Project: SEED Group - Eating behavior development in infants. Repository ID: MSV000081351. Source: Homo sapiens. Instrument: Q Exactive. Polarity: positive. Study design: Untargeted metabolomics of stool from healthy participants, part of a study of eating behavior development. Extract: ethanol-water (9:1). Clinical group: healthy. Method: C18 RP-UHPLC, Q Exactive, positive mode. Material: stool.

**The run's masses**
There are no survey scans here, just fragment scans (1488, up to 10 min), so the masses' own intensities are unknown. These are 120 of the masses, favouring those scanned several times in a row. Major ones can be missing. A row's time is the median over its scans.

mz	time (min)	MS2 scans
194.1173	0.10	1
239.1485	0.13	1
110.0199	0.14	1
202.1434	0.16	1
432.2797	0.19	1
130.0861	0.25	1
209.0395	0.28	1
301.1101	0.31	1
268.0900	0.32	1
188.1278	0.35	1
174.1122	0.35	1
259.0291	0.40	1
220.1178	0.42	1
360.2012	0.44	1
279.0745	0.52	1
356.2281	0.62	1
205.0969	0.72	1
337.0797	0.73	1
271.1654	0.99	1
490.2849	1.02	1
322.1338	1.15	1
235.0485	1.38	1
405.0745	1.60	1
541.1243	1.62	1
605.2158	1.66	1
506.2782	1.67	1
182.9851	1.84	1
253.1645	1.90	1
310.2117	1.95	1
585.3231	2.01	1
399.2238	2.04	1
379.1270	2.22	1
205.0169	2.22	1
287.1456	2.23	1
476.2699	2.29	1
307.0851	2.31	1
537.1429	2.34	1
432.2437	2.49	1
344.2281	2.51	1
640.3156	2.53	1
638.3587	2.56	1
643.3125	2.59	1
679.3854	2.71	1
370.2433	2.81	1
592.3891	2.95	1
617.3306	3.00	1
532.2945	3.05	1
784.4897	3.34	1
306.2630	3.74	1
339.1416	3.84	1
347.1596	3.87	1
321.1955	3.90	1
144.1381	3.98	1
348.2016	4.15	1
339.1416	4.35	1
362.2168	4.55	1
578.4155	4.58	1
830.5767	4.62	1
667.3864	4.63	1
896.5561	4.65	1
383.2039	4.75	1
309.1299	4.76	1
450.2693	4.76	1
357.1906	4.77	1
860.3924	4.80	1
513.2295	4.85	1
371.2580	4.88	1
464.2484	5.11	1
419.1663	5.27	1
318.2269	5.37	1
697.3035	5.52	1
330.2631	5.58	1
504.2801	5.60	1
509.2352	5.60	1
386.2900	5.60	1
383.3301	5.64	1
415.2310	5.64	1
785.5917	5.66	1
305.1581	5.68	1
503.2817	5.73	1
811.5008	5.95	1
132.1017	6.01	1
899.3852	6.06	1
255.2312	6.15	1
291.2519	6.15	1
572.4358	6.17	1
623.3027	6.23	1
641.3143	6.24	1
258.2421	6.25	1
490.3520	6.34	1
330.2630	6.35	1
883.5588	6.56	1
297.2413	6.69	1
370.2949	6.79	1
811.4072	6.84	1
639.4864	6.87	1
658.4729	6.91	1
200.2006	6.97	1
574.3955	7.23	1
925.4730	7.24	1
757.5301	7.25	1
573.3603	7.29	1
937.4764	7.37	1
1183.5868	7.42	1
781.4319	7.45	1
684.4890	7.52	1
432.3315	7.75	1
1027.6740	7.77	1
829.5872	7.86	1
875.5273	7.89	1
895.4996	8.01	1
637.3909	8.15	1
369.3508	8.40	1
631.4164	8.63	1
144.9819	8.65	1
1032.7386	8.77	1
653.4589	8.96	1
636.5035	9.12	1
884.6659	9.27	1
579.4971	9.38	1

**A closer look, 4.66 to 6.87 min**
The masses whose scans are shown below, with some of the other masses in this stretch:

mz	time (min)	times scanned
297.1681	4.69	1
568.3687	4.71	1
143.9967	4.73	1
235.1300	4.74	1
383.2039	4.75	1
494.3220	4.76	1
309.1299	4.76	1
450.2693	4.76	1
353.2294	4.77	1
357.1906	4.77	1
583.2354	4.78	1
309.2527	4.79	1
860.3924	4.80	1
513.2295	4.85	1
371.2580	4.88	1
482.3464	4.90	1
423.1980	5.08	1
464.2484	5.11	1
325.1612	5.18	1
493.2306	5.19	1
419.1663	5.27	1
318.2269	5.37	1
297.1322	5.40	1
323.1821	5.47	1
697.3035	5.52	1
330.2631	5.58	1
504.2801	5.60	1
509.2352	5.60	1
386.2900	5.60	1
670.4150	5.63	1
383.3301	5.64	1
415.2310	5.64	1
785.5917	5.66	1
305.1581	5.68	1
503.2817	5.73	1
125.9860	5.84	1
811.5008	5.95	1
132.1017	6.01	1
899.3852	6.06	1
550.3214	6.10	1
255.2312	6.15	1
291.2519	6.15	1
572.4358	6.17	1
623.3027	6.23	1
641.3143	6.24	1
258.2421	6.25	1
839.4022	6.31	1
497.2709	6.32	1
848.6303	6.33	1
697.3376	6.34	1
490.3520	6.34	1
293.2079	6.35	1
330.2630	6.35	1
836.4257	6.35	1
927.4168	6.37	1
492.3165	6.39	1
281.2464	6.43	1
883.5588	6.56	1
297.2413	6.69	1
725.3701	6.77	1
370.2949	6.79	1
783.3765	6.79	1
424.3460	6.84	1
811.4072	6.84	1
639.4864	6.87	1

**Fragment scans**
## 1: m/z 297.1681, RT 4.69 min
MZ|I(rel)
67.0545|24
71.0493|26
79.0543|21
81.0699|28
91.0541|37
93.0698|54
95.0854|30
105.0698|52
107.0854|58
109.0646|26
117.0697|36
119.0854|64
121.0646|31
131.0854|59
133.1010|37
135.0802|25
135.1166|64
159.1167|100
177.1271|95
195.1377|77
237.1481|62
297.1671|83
Tentative formulas, best first: C16H25O5+ 0.46. Neutral losses: C2H4O2 to 237.1481, C6H10O5 to 135.1166. By mass alone: 159.1167 C12H15+, 135.1166 C10H15+, 135.0802 C9H11O+, 131.0854 C10H11+, 121.0646 C8H9O+, 119.0854 C9H11+, 117.0697 C9H9+, 109.0646 C7H9O+, 107.0854 C8H11+, 105.0698 C8H9+, 95.0854 C7H11+, 93.0698 C7H9+, 91.0541 C7H7+, 81.0699 C6H9+, 79.0543 C6H7+, 71.0493 C4H7O+, 67.0545 C5H7+. Commonly read as 91.0541 (benzyl or tropylium), though other structures fit.

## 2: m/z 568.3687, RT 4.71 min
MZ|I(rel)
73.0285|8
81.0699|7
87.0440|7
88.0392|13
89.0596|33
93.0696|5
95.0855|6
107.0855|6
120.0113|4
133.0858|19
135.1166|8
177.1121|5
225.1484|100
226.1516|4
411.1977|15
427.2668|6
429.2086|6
Likely formula C27H50O11 ([M+NH4]+, ion C27H54NO11+). Confidence 0.83.
Peak formulas, by exact mass: m/z 73.0285 C3H5O2+ | m/z 81.0699 C6H9+ | m/z 87.0440 C4H7O2+ | m/z 89.0596 C4H9O2+ | m/z 93.0696 C7H9+ | m/z 95.0855 C7H11+ | m/z 107.0855 C8H11+ | m/z 135.1166 C10H15+ | m/z 177.1121 C8H17O4+ | m/z 225.1484 C13H21O3+

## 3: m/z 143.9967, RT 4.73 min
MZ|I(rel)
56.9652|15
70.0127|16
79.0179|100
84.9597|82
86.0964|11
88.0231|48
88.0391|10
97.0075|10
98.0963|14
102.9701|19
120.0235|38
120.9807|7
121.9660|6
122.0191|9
By mass alone: 79.0179 C5H3O+.

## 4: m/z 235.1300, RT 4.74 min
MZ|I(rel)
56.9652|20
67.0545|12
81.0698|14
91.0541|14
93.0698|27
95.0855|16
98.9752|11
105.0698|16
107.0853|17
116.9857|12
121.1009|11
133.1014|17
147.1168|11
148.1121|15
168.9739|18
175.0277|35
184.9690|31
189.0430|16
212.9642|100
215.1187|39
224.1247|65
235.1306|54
Tentative composition C12H20NaO3+. This scan alone may not settle the call. Much of the strong signal is not assigned to this ion.

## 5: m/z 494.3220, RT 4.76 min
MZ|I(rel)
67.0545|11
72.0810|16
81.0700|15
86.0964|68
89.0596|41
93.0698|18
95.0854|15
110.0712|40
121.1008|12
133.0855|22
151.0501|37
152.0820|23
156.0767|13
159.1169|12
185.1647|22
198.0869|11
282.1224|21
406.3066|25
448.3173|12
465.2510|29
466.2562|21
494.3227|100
Tentative composition C29H45NNaO4+. This ion alone may not settle the call. Confidence 0.88.
Peak formulas, by exact mass: m/z 67.0545 C5H7+ | m/z 72.0810 C4H10N+ | m/z 81.0700 C6H9+ | m/z 86.0964 C5H12N+ | m/z 93.0698 C7H9+ | m/z 95.0854 C7H11+ | m/z 121.1008 C9H13+ | m/z 159.1169 C12H15+ | m/z 282.1224 C16H19NaO3+• | m/z 406.3066 C26H41NNaO+ | m/z 448.3173 C28H43NNaO2+ | m/z 494.3227 precursor

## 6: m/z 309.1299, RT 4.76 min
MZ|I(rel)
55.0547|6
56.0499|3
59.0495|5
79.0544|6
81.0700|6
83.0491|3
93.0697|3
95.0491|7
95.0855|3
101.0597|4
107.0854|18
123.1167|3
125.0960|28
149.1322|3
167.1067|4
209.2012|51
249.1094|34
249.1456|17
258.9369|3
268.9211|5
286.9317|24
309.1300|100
Tentative composition C14H22NaO6+. This scan alone may not settle the call. Confidence 0.73.
Peak formulas, by exact mass: m/z 55.0547 C4H7+ | m/z 59.0495 C3H7O+ | m/z 79.0544 C6H7+ | m/z 81.0700 C6H9+ | m/z 83.0491 C5H7O+ | m/z 93.0697 C7H9+ | m/z 95.0491 C6H7O+ | m/z 95.0855 C7H11+ | m/z 101.0597 C5H9O2+ | m/z 107.0854 C8H11+ | m/z 123.1167 C9H15+ | m/z 125.0960 C8H13O+ | m/z 149.1322 C11H17+ | m/z 167.1067 C10H15O2+ | m/z 249.1094 C12H18NaO4+ | m/z 309.1300 precursor

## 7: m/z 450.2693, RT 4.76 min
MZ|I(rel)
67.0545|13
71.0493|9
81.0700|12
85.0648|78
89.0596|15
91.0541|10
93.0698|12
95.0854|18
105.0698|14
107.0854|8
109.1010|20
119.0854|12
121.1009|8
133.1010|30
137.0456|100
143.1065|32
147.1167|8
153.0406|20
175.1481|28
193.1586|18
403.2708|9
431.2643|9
Likely formula C21H36O9 ([M+NH4]+, ion C21H40NO9+). Confidence 0.90.
Peak formulas, by exact mass: m/z 67.0545 C5H7+ | m/z 71.0493 C4H7O+ | m/z 81.0700 C6H9+ | m/z 85.0648 C5H9O+ | m/z 89.0596 C4H9O2+ | m/z 91.0541 C7H7+ | m/z 93.0698 C7H9+ | m/z 95.0854 C7H11+ | m/z 105.0698 C8H9+ | m/z 107.0854 C8H11+ | m/z 109.1010 C8H13+ | m/z 119.0854 C9H11+ | m/z 121.1009 C9H13+ | m/z 143.1065 C8H15O2+ | m/z 147.1167 C11H15+ | m/z 175.1481 C13H19+ | m/z 193.1586 C13H21O+

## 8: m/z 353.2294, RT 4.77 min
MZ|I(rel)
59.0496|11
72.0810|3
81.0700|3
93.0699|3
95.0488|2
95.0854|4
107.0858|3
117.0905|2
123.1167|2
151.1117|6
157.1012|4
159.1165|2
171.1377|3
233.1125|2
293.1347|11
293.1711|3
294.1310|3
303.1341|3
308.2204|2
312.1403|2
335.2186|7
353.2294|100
Neutral losses: H2O to 335.2186. By mass alone: 171.1377 C10H19O2+, 159.1165 C12H15+, 157.1012 C12H13+, 151.1117 C10H15O+, 123.1167 C9H15+, 107.0858 C8H11+, 95.0854 C7H11+, 93.0699 C7H9+, 81.0700 C6H9+, 72.0810 C4H10N+, 59.0496 C3H7O+.

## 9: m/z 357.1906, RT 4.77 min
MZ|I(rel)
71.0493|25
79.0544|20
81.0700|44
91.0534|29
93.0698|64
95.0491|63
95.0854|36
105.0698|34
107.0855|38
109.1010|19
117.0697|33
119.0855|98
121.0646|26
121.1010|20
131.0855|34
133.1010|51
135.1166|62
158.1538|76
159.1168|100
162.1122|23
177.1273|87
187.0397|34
Likely formula C18H28O7 ([M+H]+, ion C18H29O7+). Confidence 0.80.
Peak formulas, by exact mass: m/z 71.0493 C4H7O+ | m/z 79.0544 C6H7+ | m/z 81.0700 C6H9+ | m/z 91.0534 C7H7+ | m/z 93.0698 C7H9+ | m/z 95.0491 C6H7O+ | m/z 95.0854 C7H11+ | m/z 105.0698 C8H9+ | m/z 107.0855 C8H11+ | m/z 109.1010 C8H13+ | m/z 117.0697 C9H9+ | m/z 119.0855 C9H11+ | m/z 121.0646 C8H9O+ | m/z 121.1010 C9H13+ | m/z 131.0855 C10H11+ | m/z 135.1166 C10H15+ | m/z 159.1168 C12H15+ | m/z 177.1273 C12H17O+ | m/z 187.0397 C11H7O3+

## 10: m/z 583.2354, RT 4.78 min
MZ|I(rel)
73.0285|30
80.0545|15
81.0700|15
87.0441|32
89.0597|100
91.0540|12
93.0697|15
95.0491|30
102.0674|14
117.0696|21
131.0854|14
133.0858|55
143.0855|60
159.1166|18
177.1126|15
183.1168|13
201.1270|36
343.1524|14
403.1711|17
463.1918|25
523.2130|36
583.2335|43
Tentative composition C26H40NaO13+. This scan alone may not settle the call. Confidence 0.73.
Peak formulas, by exact mass: m/z 73.0285 C3H5O2+ | m/z 81.0700 C6H9+ | m/z 87.0441 C4H7O2+ | m/z 89.0597 C4H9O2+ | m/z 91.0540 C7H7+ | m/z 93.0697 C7H9+ | m/z 95.0491 C6H7O+ | m/z 117.0696 C9H9+ | m/z 131.0854 C10H11+ | m/z 143.0855 C11H11+ | m/z 159.1166 C12H15+ | m/z 177.1126 C8H17O4+ | m/z 183.1168 C14H15+ | m/z 201.1270 C14H17O+ | m/z 343.1524 C18H24NaO5+ | m/z 403.1711 C20H28NaO7+ | m/z 463.1918 C22H32NaO9+ | m/z 523.2130 C24H36NaO11+ | m/z 583.2335 precursor

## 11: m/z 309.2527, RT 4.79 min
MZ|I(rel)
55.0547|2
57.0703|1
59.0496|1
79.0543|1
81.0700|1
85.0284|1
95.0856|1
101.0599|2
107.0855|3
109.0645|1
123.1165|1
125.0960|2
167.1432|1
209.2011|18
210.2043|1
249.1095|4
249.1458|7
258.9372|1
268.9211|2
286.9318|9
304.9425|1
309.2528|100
By mass alone: 167.1432 C11H19O+, 125.0960 C8H13O+, 123.1165 C9H15+, 109.0645 C7H9O+, 107.0855 C8H11+, 101.0599 C5H9O2+, 95.0856 C7H11+, 81.0700 C6H9+, 79.0543 C6H7+, 59.0496 C3H7O+, 55.0547 C4H7+.

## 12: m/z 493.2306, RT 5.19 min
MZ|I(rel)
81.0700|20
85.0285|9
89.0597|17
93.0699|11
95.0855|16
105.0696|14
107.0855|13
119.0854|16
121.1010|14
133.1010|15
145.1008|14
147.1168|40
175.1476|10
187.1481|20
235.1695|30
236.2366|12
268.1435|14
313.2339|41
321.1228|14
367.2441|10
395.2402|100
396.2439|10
By mass alone: 147.1168 C11H15+, 145.1008 C11H13+, 121.1010 C9H13+, 119.0854 C9H11+, 107.0855 C8H11+, 105.0696 C8H9+, 95.0855 C7H11+, 93.0699 C7H9+, 89.0597 C4H9O2+, 85.0285 C4H5O2+, 81.0700 C6H9+. Commonly read as 89.0597 (polyethylene glycol unit), though other structures fit.

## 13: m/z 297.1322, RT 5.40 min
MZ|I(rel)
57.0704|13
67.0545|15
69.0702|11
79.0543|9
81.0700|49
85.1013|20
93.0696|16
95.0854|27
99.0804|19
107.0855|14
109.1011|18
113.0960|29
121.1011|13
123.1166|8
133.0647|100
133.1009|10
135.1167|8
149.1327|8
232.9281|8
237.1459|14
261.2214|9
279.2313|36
Likely formula C15H20O6 ([M+H]+, ion C15H21O6+). Confidence 0.87.
Peak formulas, by exact mass: m/z 57.0704 C4H9+ | m/z 67.0545 C5H7+ | m/z 69.0702 C5H9+ | m/z 79.0543 C6H7+ | m/z 81.0700 C6H9+ | m/z 85.1013 C6H13+ | m/z 93.0696 C7H9+ | m/z 95.0854 C7H11+ | m/z 99.0804 C6H11O+ | m/z 107.0855 C8H11+ | m/z 109.1011 C8H13+ | m/z 113.0960 C7H13O+ | m/z 121.1011 C9H13+ | m/z 123.1166 C9H15+ | m/z 133.0647 C9H9O+ | m/z 135.1167 C10H15+ | m/z 149.1327 C11H17+

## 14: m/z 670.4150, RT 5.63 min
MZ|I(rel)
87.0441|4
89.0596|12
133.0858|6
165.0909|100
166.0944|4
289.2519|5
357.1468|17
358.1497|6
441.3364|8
Tentative formulas, best first: C35H60NO11+ 0.70. If right, neutral C35H56O11, [M+NH4]+. If C35H60NO11+: assigned product ions: 441.3364 C29H45O3+, 357.1468 C24H21O3+, 289.2519 C20H33O+, 165.0909 C10H13O2+, 89.0596 C4H9O2+, 87.0441 C4H7O2+.

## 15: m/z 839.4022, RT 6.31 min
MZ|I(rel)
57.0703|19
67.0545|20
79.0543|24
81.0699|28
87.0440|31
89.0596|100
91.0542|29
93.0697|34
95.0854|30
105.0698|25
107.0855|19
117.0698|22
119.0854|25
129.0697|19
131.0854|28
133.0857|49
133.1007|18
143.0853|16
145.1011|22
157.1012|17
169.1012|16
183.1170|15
By mass alone: 169.1012 C13H13+, 157.1012 C12H13+, 145.1011 C11H13+, 143.0853 C11H11+, 131.0854 C10H11+, 129.0697 C10H9+, 119.0854 C9H11+, 117.0698 C9H9+, 107.0855 C8H11+, 105.0698 C8H9+, 95.0854 C7H11+, 93.0697 C7H9+, 91.0542 C7H7+, 89.0596 C4H9O2+, 87.0440 C4H7O2+, 81.0699 C6H9+, 79.0543 C6H7+, 67.0545 C5H7+, 57.0703 C4H9+. Commonly read as 91.0542 (benzyl or tropylium), 89.0596 (polyethylene glycol unit), though other structures fit.

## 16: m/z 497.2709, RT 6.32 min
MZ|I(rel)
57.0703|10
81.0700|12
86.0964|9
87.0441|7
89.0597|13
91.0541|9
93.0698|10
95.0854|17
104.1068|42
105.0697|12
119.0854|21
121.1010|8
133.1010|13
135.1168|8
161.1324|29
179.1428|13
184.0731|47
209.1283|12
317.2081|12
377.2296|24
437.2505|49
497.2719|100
Neutral losses: C2H4O2 to 437.2505, C6H12O6 to 317.2081. By mass alone: 161.1324 C12H17+, 135.1168 C10H15+, 121.1010 C9H13+, 119.0854 C9H11+, 105.0697 C8H9+, 104.1068 C5H14NO+, 95.0854 C7H11+, 93.0698 C7H9+, 91.0541 C7H7+, 89.0597 C4H9O2+, 87.0441 C4H7O2+, 86.0964 C5H12N+, 81.0700 C6H9+, 57.0703 C4H9+. Commonly read as 104.1068 (choline), 91.0541 (benzyl or tropylium), 89.0597 (polyethylene glycol unit), though other structures fit.

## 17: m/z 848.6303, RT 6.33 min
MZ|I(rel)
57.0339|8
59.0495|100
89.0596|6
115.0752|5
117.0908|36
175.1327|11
[M+NH4]+ of C42H86O15, probably CC(O)COC(C)COC(C)COC(C)COC(C)COC(C)COC(C)COC(C)COC(C)COC(C)COC(C)COC(C)COC(C)COC(C)CO. Confidence 0.78. Class: Organooxygen compounds.
Peak formulas, by exact mass: m/z 57.0339 C3H5O+ | m/z 59.0495 C3H7O+ | m/z 89.0596 C4H9O2+ (piece *COC(C)CO) | m/z 115.0752 C6H11O2+ | m/z 117.0908 C6H13O2+ | m/z 175.1327 C9H19O3+
Ranked candidates for C42H86O15 [M+NH4]+: CC(O)COC(C)COC(C)COC(C)COC(C)COC(C)COC(C)COC(C)COC(C)COC(C)COC(C)COC(C)COC(C)COC(C)CO, p=78% | other, p=22%

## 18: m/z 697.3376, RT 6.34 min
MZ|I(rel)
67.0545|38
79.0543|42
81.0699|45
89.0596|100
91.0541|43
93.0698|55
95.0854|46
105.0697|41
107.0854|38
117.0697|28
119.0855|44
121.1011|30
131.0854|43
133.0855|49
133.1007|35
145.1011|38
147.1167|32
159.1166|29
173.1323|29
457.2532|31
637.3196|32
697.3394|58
Tentative formulas, best first: C30H53N2O16+ 0.31; C42H49O9+ 0.18. By mass alone: 173.1323 C13H17+, 159.1166 C12H15+, 147.1167 C11H15+, 145.1011 C11H13+, 131.0854 C10H11+, 121.1011 C9H13+, 119.0855 C9H11+, 117.0697 C9H9+, 107.0854 C8H11+, 105.0697 C8H9+, 95.0854 C7H11+, 93.0698 C7H9+, 91.0541 C7H7+, 89.0596 C4H9O2+, 81.0699 C6H9+, 79.0543 C6H7+, 67.0545 C5H7+. Commonly read as 91.0541 (benzyl or tropylium), 89.0596 (polyethylene glycol unit), though other structures fit.

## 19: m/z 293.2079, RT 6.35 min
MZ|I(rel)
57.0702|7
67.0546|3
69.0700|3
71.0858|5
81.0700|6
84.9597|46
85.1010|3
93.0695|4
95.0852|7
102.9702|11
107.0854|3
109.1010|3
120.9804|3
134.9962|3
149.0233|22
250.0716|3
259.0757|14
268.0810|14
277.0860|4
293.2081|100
Tentative composition C16H30NaO3+. This ion alone may not settle the call.

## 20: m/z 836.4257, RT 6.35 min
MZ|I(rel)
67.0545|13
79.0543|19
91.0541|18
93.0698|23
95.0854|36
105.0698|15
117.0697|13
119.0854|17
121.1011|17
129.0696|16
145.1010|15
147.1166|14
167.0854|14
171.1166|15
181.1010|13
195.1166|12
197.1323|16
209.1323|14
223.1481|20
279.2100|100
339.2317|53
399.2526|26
By mass alone: 171.1166 C13H15+, 147.1166 C11H15+, 145.1010 C11H13+, 129.0696 C10H9+, 121.1011 C9H13+, 119.0854 C9H11+, 117.0697 C9H9+, 105.0698 C8H9+, 95.0854 C7H11+, 93.0698 C7H9+, 91.0541 C7H7+, 79.0543 C6H7+, 67.0545 C5H7+. Commonly read as 91.0541 (benzyl or tropylium), though other structures fit.

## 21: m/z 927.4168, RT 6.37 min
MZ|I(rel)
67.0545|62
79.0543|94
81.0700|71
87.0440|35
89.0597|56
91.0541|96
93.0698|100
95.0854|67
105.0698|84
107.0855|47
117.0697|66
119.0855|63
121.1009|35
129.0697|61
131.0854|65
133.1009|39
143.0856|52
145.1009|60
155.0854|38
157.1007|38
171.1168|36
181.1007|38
By mass alone: 171.1168 C13H15+, 157.1007 C12H13+, 155.0854 C12H11+, 145.1009 C11H13+, 143.0856 C11H11+, 131.0854 C10H11+, 129.0697 C10H9+, 121.1009 C9H13+, 119.0855 C9H11+, 117.0697 C9H9+, 107.0855 C8H11+, 105.0698 C8H9+, 95.0854 C7H11+, 93.0698 C7H9+, 91.0541 C7H7+, 89.0597 C4H9O2+, 87.0440 C4H7O2+, 81.0700 C6H9+, 79.0543 C6H7+, 67.0545 C5H7+. Commonly read as 91.0541 (benzyl or tropylium), 89.0597 (polyethylene glycol unit), though other structures fit.

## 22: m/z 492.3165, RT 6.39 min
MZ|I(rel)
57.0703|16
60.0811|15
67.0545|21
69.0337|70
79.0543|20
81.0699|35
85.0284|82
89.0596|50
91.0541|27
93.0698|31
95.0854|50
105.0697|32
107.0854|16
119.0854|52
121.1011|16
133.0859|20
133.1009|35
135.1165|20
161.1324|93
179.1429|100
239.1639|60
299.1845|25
Likely formula C24H42O9 ([M+NH4]+, ion C24H46NO9+). This scan alone may not settle the call. Confidence 0.88.
Peak formulas, by exact mass: m/z 57.0703 C4H9+ | m/z 67.0545 C5H7+ | m/z 69.0337 C4H5O+ | m/z 79.0543 C6H7+ | m/z 81.0699 C6H9+ | m/z 85.0284 C4H5O2+ | m/z 89.0596 C4H9O2+ | m/z 91.0541 C7H7+ | m/z 93.0698 C7H9+ | m/z 95.0854 C7H11+ | m/z 105.0697 C8H9+ | m/z 107.0854 C8H11+ | m/z 119.0854 C9H11+ | m/z 121.1011 C9H13+ | m/z 135.1165 C10H15+ | m/z 161.1324 C12H17+ | m/z 179.1429 C12H19O+ | m/z 239.1639 C14H23O3+ | m/z 299.1845 C16H27O5+

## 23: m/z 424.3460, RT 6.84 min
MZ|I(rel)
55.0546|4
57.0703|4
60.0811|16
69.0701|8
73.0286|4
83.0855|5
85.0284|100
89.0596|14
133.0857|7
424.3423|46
By mass alone: 89.0596 C4H9O2+, 85.0284 C4H5O2+, 83.0855 C6H11+, 69.0701 C5H9+, 60.0811 C3H10N+. Commonly read as 85.0284 (the acylcarnitine marker), though other structures fit.

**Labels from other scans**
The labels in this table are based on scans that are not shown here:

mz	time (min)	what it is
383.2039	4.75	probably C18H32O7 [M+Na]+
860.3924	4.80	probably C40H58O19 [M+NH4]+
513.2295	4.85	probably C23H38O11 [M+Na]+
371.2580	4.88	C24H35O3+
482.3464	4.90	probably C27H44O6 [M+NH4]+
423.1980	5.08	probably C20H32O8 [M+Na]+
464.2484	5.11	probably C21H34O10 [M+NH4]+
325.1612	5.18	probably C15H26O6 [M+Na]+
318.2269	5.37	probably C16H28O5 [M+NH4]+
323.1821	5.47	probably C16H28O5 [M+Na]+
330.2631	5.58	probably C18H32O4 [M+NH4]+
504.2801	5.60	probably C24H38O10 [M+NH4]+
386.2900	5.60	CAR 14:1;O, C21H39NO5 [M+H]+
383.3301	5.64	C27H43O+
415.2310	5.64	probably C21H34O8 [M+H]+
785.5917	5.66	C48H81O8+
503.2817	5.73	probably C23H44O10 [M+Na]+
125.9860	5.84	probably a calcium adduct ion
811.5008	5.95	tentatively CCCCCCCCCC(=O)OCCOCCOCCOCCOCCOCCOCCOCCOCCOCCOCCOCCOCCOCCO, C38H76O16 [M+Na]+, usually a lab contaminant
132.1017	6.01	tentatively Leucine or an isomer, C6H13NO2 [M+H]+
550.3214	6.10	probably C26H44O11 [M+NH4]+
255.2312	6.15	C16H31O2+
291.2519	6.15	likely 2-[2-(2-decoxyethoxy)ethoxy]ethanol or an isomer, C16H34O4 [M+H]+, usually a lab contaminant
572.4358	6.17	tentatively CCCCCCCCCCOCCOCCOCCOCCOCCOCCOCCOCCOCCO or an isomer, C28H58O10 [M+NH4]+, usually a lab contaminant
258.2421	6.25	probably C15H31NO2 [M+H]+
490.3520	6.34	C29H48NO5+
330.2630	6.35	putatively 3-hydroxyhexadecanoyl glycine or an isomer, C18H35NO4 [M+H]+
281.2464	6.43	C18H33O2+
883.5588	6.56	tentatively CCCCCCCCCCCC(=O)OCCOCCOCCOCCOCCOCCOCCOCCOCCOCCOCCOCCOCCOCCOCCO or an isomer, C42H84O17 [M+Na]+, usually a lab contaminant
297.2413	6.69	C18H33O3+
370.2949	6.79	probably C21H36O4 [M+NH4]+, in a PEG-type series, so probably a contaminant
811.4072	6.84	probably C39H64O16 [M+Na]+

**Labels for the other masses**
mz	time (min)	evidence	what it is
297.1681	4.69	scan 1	unknown
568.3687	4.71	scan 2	probably C27H50O11 [M+NH4]+
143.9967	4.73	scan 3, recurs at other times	unknown (perhaps background, or a peak's tail)
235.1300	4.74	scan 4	tentatively C12H20NaO3+ (the spectrum may be mixed)
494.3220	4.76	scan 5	tentatively C29H45NNaO4+
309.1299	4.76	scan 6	tentatively C14H22NaO6+
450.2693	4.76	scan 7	probably C21H36O9 [M+NH4]+
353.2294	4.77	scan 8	unknown
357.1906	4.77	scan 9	probably C18H28O7 [M+H]+
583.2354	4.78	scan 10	tentatively C26H40NaO13+
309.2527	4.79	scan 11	unknown
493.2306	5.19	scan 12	unknown
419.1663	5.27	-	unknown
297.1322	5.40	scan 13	probably C15H20O6 [M+H]+
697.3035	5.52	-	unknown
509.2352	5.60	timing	probably [M+Na]+ of the molecule that gives 504.2801 (C24H38O10)
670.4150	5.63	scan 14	unknown
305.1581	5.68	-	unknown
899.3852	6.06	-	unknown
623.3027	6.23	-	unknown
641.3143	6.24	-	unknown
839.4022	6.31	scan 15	unknown
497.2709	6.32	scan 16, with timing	probably [M+Na]+ of the molecule that gives 492.3165 (C24H42O9)
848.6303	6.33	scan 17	likely CC(O)COC(C)COC(C)COC(C)COC(C)COC(C)COC(C)COC(C)COC(C)COC(C)COC(C)COC(C)COC(C)COC(C)CO, C42H86O15 [M+NH4]+, usually a lab contaminant
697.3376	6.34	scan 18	unknown
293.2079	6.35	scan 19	tentatively C16H30NaO3+
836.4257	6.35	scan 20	unknown
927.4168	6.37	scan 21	unknown
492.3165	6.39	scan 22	probably C24H42O9 [M+NH4]+
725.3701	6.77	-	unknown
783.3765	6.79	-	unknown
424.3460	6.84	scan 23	unknown
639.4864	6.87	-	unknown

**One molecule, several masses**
- At 5.60 min, 2 masses probably come from one molecule, C24H38O10: 504.2801 [M+NH4]+ and 509.2352 [M+Na]+.
- At 6.39 min, 2 masses probably come from one molecule, C24H42O9: 492.3165 [M+NH4]+ and 497.2709 [M+Na]+.